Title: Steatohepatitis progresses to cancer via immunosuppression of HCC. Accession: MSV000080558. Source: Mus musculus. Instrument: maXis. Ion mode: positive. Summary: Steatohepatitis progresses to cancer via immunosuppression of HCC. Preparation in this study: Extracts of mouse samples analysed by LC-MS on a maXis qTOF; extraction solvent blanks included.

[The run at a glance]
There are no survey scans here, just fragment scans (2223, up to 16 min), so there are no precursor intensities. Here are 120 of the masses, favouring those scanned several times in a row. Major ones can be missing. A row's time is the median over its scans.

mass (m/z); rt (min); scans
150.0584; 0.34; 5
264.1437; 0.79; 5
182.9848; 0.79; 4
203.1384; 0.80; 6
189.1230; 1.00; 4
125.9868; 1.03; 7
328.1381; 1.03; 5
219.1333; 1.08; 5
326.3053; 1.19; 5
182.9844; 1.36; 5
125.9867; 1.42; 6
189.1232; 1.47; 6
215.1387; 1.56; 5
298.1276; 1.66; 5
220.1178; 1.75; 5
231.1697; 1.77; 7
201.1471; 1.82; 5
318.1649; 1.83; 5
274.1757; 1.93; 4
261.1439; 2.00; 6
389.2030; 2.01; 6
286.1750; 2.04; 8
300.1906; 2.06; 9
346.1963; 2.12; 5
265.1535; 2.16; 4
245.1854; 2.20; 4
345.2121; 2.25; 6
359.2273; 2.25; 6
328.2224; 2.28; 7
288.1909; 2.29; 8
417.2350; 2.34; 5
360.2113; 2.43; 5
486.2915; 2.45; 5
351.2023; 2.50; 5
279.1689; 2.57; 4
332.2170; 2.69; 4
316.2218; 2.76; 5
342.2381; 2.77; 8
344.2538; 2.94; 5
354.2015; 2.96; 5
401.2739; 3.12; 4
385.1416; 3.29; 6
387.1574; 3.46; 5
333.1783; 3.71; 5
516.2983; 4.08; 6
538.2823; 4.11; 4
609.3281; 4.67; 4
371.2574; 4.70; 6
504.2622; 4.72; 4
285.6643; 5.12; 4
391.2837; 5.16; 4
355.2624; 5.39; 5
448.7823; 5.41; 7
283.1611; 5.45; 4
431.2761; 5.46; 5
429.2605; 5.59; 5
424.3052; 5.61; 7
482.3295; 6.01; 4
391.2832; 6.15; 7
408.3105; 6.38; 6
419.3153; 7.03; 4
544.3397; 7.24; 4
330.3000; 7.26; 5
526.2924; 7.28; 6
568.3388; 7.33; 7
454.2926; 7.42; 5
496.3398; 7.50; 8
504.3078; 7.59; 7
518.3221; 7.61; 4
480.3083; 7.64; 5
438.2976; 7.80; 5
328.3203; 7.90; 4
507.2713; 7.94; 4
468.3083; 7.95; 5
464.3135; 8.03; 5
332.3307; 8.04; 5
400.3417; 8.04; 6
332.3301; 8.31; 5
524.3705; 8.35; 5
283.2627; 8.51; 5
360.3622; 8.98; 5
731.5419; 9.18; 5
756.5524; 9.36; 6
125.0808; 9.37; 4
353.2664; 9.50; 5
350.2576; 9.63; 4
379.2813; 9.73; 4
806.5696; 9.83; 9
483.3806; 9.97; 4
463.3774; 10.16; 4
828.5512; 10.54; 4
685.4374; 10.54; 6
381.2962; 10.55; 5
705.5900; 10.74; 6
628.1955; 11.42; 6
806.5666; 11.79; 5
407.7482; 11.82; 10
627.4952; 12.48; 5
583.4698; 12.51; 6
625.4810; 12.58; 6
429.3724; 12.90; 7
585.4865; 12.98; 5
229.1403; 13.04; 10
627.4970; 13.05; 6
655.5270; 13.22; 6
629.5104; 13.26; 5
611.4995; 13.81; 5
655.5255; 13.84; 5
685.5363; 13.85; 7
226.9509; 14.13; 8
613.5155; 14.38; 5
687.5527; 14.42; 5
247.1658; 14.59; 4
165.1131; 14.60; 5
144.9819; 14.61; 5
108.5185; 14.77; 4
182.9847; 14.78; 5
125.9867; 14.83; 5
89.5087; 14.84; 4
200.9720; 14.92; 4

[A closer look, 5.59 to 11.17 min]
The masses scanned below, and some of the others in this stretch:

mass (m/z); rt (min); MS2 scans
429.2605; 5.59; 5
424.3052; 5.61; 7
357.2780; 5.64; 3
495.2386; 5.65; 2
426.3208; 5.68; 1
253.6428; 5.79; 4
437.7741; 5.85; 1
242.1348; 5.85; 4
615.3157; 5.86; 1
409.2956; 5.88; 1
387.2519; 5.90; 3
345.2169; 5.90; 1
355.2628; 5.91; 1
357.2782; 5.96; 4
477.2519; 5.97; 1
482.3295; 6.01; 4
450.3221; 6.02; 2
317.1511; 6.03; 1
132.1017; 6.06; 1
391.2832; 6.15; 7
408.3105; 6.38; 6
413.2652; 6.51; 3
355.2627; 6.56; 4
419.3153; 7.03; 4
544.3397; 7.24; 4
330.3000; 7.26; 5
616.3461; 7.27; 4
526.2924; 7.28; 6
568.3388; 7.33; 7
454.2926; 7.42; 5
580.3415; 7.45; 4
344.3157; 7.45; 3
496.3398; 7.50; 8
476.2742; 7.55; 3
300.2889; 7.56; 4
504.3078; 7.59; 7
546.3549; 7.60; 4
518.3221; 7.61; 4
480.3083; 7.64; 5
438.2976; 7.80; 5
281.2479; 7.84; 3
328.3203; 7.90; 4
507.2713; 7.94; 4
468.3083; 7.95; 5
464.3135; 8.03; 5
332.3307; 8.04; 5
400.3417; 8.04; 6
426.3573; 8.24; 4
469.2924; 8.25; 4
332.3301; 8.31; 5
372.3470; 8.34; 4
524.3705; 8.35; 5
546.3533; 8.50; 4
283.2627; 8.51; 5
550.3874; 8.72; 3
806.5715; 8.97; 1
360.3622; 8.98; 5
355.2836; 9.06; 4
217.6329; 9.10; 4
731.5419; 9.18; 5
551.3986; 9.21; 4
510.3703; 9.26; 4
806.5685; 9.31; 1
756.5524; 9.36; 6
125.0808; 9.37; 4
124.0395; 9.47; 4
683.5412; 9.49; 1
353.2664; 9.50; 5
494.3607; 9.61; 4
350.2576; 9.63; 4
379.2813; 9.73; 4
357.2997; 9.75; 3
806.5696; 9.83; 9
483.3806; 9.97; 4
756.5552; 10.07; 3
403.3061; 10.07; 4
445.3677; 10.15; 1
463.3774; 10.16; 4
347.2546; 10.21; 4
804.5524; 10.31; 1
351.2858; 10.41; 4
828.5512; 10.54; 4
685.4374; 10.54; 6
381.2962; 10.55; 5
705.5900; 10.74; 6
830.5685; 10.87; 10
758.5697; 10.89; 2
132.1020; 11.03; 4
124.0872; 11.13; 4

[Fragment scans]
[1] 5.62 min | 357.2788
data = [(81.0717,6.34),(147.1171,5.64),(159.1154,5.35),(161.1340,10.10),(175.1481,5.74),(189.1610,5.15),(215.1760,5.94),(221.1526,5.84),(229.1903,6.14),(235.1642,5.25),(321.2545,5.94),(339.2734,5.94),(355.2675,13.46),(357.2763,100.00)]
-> Small ions: 147.1171 C11H15+.

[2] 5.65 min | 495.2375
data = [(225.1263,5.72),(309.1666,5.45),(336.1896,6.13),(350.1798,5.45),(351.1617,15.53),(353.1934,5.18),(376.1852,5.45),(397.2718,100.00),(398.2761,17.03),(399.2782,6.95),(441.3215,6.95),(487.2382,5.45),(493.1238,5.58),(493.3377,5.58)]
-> Ion C24H40NaO7S+, likely [M+Na]+ of C24H40O7S; structure open. Confidence 0.72.
Assigned peaks: 225.1263 C14H18NaO+; 397.2718 C24H38NaO3+

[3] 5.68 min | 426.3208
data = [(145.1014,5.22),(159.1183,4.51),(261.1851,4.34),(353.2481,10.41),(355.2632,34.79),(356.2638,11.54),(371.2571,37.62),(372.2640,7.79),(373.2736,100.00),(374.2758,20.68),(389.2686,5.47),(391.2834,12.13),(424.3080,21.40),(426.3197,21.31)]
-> Ion C24H44NO5+, likely [M+NH4]+ of C24H40O5; structure open. A better scan would help confirm this. Confidence 0.83.
Possible structures for C24H40O5 [M+NH4]+ (probability): cholic acid, CC(CCC(=O)O)C1CCC2C3C(O)CC4CC(O)CCC4(C)C3CC(O)C12C (9%); 1,3,12-Trihydroxycholan-24-oic acid, CC(CCC(=O)O)C1CCC2C3CCC4CC(O)CC(O)C4(C)C3CC(O)C12C (5%); 1beta,3alpha,7alpha-Trihydroxy-5beta-cholan-24-oic Acid, CC(CCC(=O)O)C1CCC2C3C(O)CC4CC(O)CC(O)C4(C)C3CCC12C (4%); avicholic acid, CC(CCC(=O)O)C1C(O)CC2C3C(O)CC4CC(O)CCC4(C)C3CCC21C (3%); none of these (79%)
Assigned peaks: 145.1014 C11H13+; 355.2632 C24H35O2+; 373.2736 C24H37O3+; 391.2834 C24H39O4+; 426.3197 C24H44NO5+ precursor

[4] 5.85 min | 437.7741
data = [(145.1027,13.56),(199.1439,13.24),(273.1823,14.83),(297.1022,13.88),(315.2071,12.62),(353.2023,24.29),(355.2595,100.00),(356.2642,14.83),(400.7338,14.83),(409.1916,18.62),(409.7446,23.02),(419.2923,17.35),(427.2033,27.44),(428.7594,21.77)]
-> Precursor loses C2H4 to 409.7446.

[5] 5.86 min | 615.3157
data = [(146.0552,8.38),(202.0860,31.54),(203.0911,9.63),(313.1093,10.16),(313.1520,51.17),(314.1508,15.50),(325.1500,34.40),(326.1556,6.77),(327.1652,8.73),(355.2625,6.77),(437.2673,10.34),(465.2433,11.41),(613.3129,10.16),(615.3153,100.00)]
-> Ion C33H44N4NaO6+, likely [M+Na]+ of C33H44N4O6; structure open. Confidence 0.75.
Possible structures for C33H44N4O6 [M+Na]+ (probability): Urobilinogen, CCC1=C(C)C(Cc2[nH]c(Cc3[nH]c(CC4NC(=O)C(C)=C4CC)c(C)c3CCC(=O)O)c(CCC(=O)O)c2C)NC1=O (47%); none of these (53%)
Assigned peaks: 202.0860 C12H12NO2+; 615.3153 C33H44N4NaO6+ precursor

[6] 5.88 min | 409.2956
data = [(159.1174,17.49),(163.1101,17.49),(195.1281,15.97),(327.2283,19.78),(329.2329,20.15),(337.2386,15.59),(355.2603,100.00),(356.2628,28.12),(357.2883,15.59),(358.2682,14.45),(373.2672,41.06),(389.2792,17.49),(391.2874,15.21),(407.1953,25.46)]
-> Tentative composition C24H41O5+. Some main peaks are unassigned, so the spectrum may be mixed.

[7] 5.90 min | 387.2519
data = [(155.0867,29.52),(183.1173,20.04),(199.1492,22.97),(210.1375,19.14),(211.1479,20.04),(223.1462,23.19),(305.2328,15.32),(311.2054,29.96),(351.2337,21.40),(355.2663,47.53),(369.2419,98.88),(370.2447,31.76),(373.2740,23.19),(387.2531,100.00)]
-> Ion formula C24H35O4+; adduct and structure open.

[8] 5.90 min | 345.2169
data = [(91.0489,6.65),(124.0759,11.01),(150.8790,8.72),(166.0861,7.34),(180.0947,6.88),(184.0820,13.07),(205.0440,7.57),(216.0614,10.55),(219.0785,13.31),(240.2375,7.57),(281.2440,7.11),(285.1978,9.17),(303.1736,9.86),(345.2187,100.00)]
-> Ion formula C20H29N2O3+; adduct and structure open. A better scan would help confirm this.

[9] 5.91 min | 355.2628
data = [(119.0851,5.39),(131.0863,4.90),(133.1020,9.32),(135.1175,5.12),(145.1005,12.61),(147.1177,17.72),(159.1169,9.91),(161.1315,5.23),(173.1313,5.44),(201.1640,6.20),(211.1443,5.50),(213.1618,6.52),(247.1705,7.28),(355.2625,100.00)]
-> Ion formula C24H35O2+; adduct and structure open.

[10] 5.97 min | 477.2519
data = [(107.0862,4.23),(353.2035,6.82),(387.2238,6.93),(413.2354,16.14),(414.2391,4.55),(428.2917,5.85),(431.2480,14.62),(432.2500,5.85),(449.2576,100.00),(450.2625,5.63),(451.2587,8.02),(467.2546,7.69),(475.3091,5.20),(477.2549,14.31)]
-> Precursor loses CO to 449.2576, CH2O2 to 431.2480, CH2O2 + H2O to 413.2354.

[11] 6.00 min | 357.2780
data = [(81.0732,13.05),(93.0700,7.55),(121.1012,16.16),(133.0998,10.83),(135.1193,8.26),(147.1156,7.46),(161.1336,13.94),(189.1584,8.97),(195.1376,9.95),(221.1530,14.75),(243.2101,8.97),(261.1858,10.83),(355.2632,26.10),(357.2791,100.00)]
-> Ion formula C24H37O2+; adduct and structure open.

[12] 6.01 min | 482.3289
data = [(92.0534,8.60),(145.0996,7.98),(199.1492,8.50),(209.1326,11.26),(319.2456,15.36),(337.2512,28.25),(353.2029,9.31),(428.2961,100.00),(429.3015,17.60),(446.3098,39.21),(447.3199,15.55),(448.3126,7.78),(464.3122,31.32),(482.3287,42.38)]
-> [M+H]+ of C27H47NO4S; a weak lead is CSCCNC(=O)CCC(C)C1CCC2C3C(O)CC4CC(O)CCC4(C)C3CC(O)C12C or something close to it. Confidence 0.52.
Possible structures for C27H47NO4S [M+H]+ (probability): CSCCNC(=O)CCC(C)C1CCC2C3C(O)CC4CC(O)CCC4(C)C3CC(O)C12C (41%); CSCCNC(=O)CCC(C)C1CCC2C3C(O)C(O)C4CC(O)CCC4(C)C3CCC12C (12%); none of these (47%)
Assigned peaks: 92.0534 C3H10NS+; 199.1492 C15H19+; 209.1326 C16H17+; 319.2456 C21H35S+; 337.2512 C24H33O+; 446.3098 C27H44NO2S+; 447.3199 C27H45NO2S+•; 482.3287 C27H48NO4S+ precursor

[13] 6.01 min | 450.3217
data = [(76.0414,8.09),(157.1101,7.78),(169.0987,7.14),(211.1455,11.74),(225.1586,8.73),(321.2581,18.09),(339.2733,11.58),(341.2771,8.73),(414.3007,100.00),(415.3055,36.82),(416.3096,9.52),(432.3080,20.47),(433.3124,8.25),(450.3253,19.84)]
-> [M+H]+ of C26H43NO5; best candidate, uncertain: glycodeoxycholic acid, CC(CCC(=O)NCC(=O)O)C1CCC2C3CCC4CC(O)CCC4(C)C3CC(O)C12C. Confidence 0.54. Likely class: Steroids and steroid derivatives. A better scan would help confirm this.
Possible structures for C26H43NO5 [M+H]+ (probability): glycodeoxycholic acid, CC(CCC(=O)NCC(=O)O)C1CCC2C3CCC4CC(O)CCC4(C)C3CC(O)C12C (54%); Glycohyodeoxycholic acid, CC(CCC(=O)NCC(=O)O)C1CCC2C3CC(O)C4CC(O)CCC4(C)C3CCC12C (7%); CC(CCC(=O)NCC(=O)O)C1CCC2C3C(O)CC4C(O)CCCC4(C)C3CCC12C (4%); none of these (35%)
Assigned peaks: 321.2581 C24H33+; 414.3007 C26H40NO3+; 450.3253 C26H44NO5+ precursor

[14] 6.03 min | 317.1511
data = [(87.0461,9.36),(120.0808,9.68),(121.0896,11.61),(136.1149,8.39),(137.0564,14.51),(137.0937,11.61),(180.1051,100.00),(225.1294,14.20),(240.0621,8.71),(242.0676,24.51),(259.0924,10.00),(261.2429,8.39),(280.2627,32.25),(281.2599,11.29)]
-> Small ions: 120.0808 C8H10N+.

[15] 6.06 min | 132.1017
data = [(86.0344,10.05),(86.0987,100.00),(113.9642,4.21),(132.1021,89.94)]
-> Ion formula C6H14NO2+; adduct and structure open.

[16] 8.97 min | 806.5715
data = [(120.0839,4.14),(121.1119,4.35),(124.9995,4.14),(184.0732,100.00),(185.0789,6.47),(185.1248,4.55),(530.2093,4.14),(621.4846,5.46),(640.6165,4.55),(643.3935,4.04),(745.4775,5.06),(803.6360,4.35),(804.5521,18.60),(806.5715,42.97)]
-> Ion C46H81NO8P+, likely [M+H]+ of C46H80NO8P; structure open. Confidence 0.81. Likely class: Glycerophospholipids.
Assigned peaks: 124.9995 C2H6O4P+; 184.0732 C5H15NO4P+; 621.4846 C34H70O7P+; 806.5715 C46H81NO8P+ precursor

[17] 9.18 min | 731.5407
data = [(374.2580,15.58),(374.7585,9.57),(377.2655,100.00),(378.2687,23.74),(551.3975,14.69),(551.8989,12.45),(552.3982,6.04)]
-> Ion formula C42H76NaO8+; adduct and structure open. Confidence 0.99.
Assigned peaks: 377.2655 C21H38NaO4+; 551.3975 C32H55O7+

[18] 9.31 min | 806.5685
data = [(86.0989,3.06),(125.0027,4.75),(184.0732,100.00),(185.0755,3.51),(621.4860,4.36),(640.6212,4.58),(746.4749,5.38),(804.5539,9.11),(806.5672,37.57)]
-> [M+H]+ of PC 38:6, C46H80NO8P (rule-based lipid annotation).
Assigned peaks: 184.0732 C5H15NO4P+; 806.5672 C46H81NO8P+ precursor

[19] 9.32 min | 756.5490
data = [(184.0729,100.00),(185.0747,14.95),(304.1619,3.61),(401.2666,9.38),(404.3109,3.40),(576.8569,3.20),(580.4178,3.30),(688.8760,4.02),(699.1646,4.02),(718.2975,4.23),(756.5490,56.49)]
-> phosphatidylcholine; PC 34:3; C42H78NO8P; [M+H]+. Sum composition; the individual chains are not resolved.
Assigned peaks: 184.0729 C5H15NO4P+; 401.2666 C18H42O7P+; 756.5490 C42H79NO8P+ precursor

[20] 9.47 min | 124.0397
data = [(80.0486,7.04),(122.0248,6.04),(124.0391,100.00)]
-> Ion C6H6NO2+, likely [M+H]+ of C6H5NO2; structure open. Confidence 0.97.
Possible structures for C6H5NO2 [M+H]+ (probability): nicotinic acid, O=C(O)c1cccnc1 (11%); Isonicotinic acid, O=C(O)c1ccncc1 (4%); none of these (85%)
Assigned peaks: 80.0486 C5H6N+; 124.0391 C6H6NO2+ precursor

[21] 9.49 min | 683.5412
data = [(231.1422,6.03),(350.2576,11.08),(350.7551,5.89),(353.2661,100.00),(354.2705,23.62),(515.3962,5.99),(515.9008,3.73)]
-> Ion formula C38H76NaO8+; adduct and structure open. Confidence 0.99.
Assigned peaks: 353.2661 C19H38NaO4+; 515.3962 C29H55O7+

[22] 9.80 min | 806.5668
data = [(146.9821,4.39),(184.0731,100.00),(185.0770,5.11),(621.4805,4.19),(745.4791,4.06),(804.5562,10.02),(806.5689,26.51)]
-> Ion C46H81NO8P+, likely [M+H]+ of C46H80NO8P; structure open. Confidence 0.93.
Assigned peaks: 184.0731 C5H15NO4P+; 806.5689 C46H81NO8P+ precursor

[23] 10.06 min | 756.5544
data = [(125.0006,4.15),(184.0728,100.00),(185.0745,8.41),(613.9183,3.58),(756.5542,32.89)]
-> [M+H]+ of PC 34:3, C42H78NO8P (rule-based lipid annotation).
Assigned peaks: 125.0006 C2H6O4P+; 184.0728 C5H15NO4P+; 756.5542 C42H79NO8P+ precursor

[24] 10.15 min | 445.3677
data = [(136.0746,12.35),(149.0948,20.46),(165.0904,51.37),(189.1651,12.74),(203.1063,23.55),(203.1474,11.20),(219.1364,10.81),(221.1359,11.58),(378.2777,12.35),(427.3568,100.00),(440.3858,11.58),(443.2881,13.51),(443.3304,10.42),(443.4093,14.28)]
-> Ion formula C29H49O3+; adduct and structure open. Confidence 0.91.
Assigned peaks: 165.0904 C10H13O2+; 189.1651 C14H21+; 203.1063 C13H15O2+; 427.3568 C29H47O2+

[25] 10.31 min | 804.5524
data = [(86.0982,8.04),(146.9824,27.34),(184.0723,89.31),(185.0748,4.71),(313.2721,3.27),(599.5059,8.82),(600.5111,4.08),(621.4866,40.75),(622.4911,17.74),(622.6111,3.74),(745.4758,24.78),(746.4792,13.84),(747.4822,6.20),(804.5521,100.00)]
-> Ion formula C44H80NNaO8P+; adduct and structure open. Confidence 0.98. Likely class: Glycerophospholipids.
Assigned peaks: 146.9824 C2H5NaO4P+; 745.4758 C41H71NaO8P+; 746.4792 C40H70NNaO8P+; 804.5521 C44H80NNaO8P+ precursor

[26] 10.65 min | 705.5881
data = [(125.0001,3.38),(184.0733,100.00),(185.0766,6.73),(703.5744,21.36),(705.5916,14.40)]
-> Fragments are those of a sphingomyelin. Mass fits SM 34:0;O2, C39H81N2O6P, as [M+H]+. Only the total of carbons and double bonds is known.
Assigned peaks: 184.0733 C5H15NO4P+; 705.5916 C39H82N2O6P+ precursor

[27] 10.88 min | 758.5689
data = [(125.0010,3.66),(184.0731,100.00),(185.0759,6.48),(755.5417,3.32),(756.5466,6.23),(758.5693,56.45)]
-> Fragments are those of a phosphatidylcholine. Mass fits PC 34:2, C42H80NO8P, as [M+H]+. Only the total of carbons and double bonds is known.
Assigned peaks: 184.0731 C5H15NO4P+; 758.5693 C42H81NO8P+ precursor

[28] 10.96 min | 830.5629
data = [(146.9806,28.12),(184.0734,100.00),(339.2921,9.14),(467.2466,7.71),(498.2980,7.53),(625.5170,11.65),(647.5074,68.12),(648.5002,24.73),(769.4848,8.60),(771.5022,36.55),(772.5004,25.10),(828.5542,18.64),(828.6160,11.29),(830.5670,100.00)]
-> Ion formula C46H82NNaO8P+; adduct and structure open. Confidence 0.94.
Assigned peaks: 647.5074 C43H67O4+; 772.5004 C43H74NaO8P+•; 830.5670 C46H82NNaO8P+ precursor

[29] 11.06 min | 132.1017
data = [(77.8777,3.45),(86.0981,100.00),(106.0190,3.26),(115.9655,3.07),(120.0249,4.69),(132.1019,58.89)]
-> Ion formula C6H14NO2+; adduct and structure open.

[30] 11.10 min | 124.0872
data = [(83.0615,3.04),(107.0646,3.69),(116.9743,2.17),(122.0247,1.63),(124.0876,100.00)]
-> Tentative composition C6H10N3+.

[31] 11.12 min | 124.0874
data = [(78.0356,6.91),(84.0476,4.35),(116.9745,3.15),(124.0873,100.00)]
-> Tentative composition C6H10N3+. A better scan would help confirm this.

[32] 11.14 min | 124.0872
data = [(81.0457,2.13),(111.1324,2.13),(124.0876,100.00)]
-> Tentative composition C6H10N3+. A better scan would help confirm this. Confidence 0.68.
Possible structures for C6H9N3 [M+H]+ (probability): Ampyzine, CN(C)c1cnccn1 (19%); (1-methylpyrrol-2-yl)methyldiazene, Cn1cccc1CN=N (3%); none of these (78%)
Assigned peaks: 81.0457 C4H5N2+; 124.0876 C6H10N3+ precursor

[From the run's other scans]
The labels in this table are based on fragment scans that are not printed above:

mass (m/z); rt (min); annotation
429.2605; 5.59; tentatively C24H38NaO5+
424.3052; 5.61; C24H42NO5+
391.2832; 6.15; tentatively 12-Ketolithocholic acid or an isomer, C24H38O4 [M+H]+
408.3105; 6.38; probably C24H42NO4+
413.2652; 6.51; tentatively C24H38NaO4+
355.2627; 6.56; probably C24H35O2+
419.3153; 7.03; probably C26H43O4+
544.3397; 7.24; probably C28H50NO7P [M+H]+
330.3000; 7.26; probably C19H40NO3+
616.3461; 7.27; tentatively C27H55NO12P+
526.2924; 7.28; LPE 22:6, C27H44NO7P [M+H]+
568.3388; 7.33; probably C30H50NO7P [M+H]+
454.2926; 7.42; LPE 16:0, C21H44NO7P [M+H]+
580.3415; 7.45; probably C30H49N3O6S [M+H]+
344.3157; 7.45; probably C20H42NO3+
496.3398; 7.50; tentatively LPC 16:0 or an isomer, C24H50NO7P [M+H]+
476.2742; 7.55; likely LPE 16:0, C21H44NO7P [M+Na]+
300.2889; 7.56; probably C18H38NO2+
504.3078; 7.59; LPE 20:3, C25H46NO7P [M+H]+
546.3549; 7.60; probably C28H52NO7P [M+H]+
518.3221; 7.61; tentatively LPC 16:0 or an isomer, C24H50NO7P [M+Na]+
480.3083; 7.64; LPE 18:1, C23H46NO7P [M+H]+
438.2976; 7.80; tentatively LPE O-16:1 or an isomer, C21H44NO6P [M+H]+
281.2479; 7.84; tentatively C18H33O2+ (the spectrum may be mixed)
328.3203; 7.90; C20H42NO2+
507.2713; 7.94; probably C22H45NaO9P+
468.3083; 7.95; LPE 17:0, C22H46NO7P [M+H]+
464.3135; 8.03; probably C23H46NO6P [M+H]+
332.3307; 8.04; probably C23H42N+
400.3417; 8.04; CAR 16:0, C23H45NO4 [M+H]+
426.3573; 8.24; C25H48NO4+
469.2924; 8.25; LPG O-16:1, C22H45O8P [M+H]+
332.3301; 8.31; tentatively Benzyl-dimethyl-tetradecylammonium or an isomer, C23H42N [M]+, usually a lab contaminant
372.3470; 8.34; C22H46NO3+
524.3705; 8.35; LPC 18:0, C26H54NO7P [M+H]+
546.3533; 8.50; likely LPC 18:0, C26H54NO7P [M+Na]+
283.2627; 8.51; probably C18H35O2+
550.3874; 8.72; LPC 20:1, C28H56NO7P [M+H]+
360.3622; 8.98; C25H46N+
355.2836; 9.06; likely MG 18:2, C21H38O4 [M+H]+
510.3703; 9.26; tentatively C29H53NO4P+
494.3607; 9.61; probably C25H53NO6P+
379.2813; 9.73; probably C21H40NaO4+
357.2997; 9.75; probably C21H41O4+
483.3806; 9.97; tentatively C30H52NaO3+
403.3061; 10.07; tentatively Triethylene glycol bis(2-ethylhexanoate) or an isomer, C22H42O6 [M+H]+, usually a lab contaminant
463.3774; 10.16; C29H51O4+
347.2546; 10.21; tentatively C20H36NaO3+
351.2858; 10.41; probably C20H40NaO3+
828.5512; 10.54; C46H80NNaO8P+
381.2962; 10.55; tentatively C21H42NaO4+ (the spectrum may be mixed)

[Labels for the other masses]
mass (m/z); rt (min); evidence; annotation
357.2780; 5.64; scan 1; not assigned
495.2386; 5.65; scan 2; probably C24H40O7S [M+Na]+
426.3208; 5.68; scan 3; probably C24H40O5 [M+NH4]+
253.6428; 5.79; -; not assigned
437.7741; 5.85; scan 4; not assigned
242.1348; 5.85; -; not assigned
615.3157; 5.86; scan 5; probably C33H44N4O6 [M+Na]+
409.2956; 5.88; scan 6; tentatively C24H41O5+ (the spectrum may be mixed)
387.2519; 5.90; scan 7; probably C24H35O4+
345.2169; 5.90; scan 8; probably C20H29N2O3+
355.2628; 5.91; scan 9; probably C24H35O2+
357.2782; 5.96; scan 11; probably C24H37O2+
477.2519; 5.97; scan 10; not assigned
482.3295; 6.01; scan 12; tentatively CSCCNC(=O)CCC(C)C1CCC2C3C(O)CC4CC(O)CCC4(C)C3CC(O)C12C or an isomer, C27H47NO4S [M+H]+
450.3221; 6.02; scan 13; tentatively glycodeoxycholic acid, C26H43NO5 [M+H]+
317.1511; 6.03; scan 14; not assigned
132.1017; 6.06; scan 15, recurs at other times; probably C6H14NO2+ (perhaps background, or a peak's tail)
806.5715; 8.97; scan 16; probably C46H80NO8P [M+H]+
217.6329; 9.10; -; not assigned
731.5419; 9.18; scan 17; C42H76NaO8+
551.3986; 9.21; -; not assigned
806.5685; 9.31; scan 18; PC 38:6, C46H80NO8P [M+H]+
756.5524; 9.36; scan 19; PC 34:3, C42H78NO8P [M+H]+
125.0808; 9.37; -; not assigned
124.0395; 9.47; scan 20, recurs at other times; probably C6H5NO2 [M+H]+ (perhaps background, or a peak's tail)
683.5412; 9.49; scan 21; C38H76NaO8+
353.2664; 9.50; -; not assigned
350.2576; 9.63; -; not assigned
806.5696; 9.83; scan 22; probably C46H80NO8P [M+H]+
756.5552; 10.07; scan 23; PC 34:3, C42H78NO8P [M+H]+
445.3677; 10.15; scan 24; C29H49O3+
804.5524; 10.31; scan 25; C44H80NNaO8P+
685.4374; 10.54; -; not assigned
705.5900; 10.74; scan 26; SM 34:0;O2, C39H81N2O6P [M+H]+
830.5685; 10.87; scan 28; C46H82NNaO8P+
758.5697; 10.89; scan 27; PC 34:2, C42H80NO8P [M+H]+
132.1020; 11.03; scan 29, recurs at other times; probably C6H14NO2+ (perhaps background, or a peak's tail)
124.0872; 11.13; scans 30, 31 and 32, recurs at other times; tentatively C6H10N3+ (perhaps background, or a peak's tail)